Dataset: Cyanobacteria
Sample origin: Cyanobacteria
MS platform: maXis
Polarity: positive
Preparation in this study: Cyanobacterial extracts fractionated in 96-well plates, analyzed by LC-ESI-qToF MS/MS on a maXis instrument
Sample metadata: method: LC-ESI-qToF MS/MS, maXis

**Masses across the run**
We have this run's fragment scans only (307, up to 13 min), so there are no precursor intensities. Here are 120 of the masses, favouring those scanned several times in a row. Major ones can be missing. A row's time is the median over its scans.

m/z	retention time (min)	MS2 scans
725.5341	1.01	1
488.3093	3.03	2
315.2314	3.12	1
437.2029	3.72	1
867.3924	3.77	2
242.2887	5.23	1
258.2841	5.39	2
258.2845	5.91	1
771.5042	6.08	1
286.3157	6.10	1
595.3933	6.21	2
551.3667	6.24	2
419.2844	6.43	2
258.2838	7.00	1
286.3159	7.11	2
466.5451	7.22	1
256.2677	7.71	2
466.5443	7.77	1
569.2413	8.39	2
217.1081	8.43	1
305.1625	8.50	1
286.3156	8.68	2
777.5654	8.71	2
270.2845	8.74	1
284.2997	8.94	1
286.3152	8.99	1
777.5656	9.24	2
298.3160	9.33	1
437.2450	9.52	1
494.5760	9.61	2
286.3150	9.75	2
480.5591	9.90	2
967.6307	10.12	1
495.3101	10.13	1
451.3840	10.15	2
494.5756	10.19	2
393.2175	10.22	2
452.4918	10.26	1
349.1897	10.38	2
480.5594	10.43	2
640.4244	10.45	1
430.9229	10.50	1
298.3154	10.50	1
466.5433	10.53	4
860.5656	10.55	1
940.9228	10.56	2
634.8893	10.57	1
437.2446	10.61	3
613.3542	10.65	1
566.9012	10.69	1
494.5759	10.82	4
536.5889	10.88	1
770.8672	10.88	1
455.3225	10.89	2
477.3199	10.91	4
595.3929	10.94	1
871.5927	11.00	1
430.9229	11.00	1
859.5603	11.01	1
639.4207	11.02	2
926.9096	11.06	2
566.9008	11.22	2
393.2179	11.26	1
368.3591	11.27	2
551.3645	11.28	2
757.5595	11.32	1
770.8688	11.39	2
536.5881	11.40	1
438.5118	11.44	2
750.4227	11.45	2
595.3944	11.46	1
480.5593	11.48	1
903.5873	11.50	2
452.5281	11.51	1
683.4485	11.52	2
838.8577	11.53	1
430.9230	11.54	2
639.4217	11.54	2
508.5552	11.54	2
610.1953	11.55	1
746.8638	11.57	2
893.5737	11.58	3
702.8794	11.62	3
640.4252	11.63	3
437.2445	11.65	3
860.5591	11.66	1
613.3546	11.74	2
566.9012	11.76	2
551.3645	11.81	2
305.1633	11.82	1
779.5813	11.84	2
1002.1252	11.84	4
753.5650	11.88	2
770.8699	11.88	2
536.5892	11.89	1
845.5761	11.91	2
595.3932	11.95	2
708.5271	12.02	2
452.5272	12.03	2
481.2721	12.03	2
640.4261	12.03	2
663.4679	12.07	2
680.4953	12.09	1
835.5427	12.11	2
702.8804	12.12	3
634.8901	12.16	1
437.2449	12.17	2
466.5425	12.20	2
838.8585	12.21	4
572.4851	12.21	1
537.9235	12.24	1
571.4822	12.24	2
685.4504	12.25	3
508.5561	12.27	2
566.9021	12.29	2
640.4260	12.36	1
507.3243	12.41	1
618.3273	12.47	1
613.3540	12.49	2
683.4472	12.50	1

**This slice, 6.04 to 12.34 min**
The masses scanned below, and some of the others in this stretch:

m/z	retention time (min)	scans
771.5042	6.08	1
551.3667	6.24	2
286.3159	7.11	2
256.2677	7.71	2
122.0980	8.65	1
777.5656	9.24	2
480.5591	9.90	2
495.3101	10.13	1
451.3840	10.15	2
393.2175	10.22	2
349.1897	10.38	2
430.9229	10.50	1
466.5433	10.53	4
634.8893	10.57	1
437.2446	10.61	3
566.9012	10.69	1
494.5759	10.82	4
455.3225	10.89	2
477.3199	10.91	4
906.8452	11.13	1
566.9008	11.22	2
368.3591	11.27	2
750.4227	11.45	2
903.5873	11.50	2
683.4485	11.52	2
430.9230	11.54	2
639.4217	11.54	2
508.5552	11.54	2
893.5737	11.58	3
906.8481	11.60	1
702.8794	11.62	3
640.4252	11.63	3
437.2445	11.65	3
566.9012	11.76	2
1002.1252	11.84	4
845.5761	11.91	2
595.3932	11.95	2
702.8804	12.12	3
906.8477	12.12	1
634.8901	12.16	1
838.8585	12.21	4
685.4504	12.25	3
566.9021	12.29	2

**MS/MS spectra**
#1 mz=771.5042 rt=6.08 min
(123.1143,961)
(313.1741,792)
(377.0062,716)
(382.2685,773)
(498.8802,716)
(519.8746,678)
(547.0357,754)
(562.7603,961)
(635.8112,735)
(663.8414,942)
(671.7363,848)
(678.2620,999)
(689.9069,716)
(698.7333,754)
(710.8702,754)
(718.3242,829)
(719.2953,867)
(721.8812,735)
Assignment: Ion formula probably C41H67N6O8+. This ion alone may not settle the call.

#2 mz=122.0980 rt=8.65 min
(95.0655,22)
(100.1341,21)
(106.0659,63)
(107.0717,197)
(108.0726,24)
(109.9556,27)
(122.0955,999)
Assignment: [M+H]+ of C8H11N, probably N,N-Dimethylaniline, CN(C)c1ccccc1. Confidence 0.70.
Candidates for C8H11N [M+H]+, with the chance of each: N,N-Dimethylaniline, CN(C)c1ccccc1, p=0.70 | not listed, p=0.30

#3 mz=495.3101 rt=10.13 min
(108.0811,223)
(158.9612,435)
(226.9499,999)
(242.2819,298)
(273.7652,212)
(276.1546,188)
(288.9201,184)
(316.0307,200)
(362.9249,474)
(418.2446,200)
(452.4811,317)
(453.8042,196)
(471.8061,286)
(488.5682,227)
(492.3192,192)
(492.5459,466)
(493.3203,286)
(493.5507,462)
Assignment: Ion formula probably C29H44NaO5+. This ion alone may not settle the call.

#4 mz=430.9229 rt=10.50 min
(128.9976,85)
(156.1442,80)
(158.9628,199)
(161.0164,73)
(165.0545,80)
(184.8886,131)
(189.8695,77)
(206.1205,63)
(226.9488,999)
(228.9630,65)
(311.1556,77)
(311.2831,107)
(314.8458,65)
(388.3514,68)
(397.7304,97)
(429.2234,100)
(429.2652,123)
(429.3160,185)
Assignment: Reads as inorganic or metal-containing ion. A better scan would help confirm this. Confidence 0.60.

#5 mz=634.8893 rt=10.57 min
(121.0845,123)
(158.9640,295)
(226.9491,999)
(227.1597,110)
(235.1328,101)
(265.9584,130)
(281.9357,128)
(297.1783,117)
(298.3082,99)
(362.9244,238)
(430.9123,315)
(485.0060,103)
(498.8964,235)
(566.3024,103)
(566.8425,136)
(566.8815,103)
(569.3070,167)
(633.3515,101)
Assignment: Reads as inorganic or metal-containing ion. A better scan would help confirm this. Confidence 0.71.

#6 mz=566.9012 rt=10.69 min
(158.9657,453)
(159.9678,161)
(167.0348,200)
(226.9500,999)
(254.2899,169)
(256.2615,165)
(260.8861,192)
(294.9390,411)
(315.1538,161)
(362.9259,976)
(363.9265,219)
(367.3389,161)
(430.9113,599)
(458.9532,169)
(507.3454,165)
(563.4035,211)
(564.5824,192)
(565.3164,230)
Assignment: Reads as inorganic or metal-containing ion. A better scan would help confirm this. Confidence 0.59.

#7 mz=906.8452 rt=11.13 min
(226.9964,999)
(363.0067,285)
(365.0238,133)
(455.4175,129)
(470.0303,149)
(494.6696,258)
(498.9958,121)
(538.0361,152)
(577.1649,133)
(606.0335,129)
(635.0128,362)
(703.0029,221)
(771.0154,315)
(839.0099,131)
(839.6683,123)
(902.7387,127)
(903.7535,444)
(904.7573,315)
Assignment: Ion formula probably C57H112NO6+. Much of the strong signal is not assigned to this ion.

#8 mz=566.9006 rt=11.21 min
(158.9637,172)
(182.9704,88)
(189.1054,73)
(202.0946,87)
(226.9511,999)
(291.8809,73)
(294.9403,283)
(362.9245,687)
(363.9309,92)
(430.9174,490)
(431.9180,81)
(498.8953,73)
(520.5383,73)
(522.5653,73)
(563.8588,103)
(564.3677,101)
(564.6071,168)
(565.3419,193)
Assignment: Reads as inorganic or metal-containing ion. A better scan would help confirm this. Confidence 0.55.

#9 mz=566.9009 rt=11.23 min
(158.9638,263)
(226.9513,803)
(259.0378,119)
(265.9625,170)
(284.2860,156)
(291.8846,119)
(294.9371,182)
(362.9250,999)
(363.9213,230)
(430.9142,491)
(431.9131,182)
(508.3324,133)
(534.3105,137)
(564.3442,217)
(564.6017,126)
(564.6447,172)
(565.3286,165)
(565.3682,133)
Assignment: Reads as inorganic or metal-containing ion. A better scan would help confirm this. Confidence 0.62.

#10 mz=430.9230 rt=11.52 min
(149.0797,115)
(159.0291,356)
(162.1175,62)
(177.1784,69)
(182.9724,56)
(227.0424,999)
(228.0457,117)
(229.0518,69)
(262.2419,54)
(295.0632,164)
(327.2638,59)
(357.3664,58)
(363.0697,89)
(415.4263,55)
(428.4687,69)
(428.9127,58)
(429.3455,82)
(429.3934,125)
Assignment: Reads as inorganic or metal-containing ion. A better scan would help confirm this. Confidence 0.57.

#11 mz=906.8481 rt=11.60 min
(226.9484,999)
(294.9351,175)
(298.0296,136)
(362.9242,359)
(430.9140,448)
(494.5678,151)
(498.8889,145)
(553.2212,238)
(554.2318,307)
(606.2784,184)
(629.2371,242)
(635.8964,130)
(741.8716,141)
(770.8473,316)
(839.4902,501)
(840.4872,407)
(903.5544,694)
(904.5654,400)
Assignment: Ion formula probably C57H112NO6+. A better scan would help confirm this. Much of the strong signal is not assigned to this ion.

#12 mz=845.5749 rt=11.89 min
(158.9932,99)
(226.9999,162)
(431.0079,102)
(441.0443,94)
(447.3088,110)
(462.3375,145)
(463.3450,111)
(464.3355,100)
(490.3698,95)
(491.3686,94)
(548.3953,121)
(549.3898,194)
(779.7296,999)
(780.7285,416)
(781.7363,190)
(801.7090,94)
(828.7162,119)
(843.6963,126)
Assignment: Ion formula probably C44H86KO12+. This ion alone may not settle the call. Much of the strong signal is not assigned to this ion.

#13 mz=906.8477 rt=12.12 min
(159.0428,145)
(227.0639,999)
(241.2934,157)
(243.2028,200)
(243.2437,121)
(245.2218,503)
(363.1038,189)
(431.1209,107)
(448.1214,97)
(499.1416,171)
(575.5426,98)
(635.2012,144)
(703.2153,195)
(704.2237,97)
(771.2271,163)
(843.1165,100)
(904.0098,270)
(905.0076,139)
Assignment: Ion formula probably C57H112NO6+. Much of the strong signal is not assigned to this ion.

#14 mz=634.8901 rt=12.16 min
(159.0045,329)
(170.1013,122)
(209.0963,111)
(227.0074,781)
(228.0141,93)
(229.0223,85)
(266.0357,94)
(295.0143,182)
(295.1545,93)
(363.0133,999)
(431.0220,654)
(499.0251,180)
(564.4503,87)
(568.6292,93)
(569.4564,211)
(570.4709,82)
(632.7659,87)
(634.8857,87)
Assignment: Reads as inorganic or metal-containing ion. A better scan would help confirm this. Confidence 0.65.

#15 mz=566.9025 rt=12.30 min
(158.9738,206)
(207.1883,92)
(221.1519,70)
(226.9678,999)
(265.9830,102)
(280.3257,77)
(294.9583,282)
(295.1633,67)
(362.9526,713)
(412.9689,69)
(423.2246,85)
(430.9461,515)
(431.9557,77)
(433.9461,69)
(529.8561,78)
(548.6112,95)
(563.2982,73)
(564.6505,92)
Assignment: Reads as inorganic or metal-containing ion. A better scan would help confirm this. Confidence 0.57.

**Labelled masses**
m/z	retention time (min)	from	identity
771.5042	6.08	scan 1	tentatively C41H67N6O8+
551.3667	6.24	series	probably an ethoxylated polymer, in a series 44.026 Da apart in neutral mass
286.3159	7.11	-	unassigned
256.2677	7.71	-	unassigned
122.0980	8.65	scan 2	likely N,N-Dimethylaniline, C8H11N [M+H]+, usually a lab contaminant
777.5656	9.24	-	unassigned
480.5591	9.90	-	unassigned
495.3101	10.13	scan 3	tentatively C29H44NaO5+
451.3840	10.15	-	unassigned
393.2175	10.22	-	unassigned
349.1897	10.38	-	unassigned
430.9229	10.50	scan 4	probably an inorganic or metal-containing ion
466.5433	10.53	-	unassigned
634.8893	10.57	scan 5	probably an inorganic or metal-containing ion
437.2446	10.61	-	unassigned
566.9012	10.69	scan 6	probably an inorganic or metal-containing ion
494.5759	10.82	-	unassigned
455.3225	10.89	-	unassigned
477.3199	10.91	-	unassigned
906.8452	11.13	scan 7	tentatively C57H112NO6+ (the spectrum may be mixed)
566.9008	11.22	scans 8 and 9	probably an inorganic or metal-containing ion
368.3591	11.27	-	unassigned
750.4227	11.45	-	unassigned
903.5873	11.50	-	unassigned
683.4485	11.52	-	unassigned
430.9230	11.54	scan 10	probably an inorganic or metal-containing ion
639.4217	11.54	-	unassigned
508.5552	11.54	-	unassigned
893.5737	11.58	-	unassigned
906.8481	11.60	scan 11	tentatively C57H112NO6+ (the spectrum may be mixed)
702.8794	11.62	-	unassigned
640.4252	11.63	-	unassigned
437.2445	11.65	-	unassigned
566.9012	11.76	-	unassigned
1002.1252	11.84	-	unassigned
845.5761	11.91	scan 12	tentatively C44H86KO12+ (the spectrum may be mixed)
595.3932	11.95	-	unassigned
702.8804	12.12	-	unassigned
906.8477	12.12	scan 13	tentatively C57H112NO6+ (the spectrum may be mixed)
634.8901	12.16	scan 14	probably an inorganic or metal-containing ion
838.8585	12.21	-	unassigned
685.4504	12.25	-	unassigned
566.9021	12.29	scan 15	probably an inorganic or metal-containing ion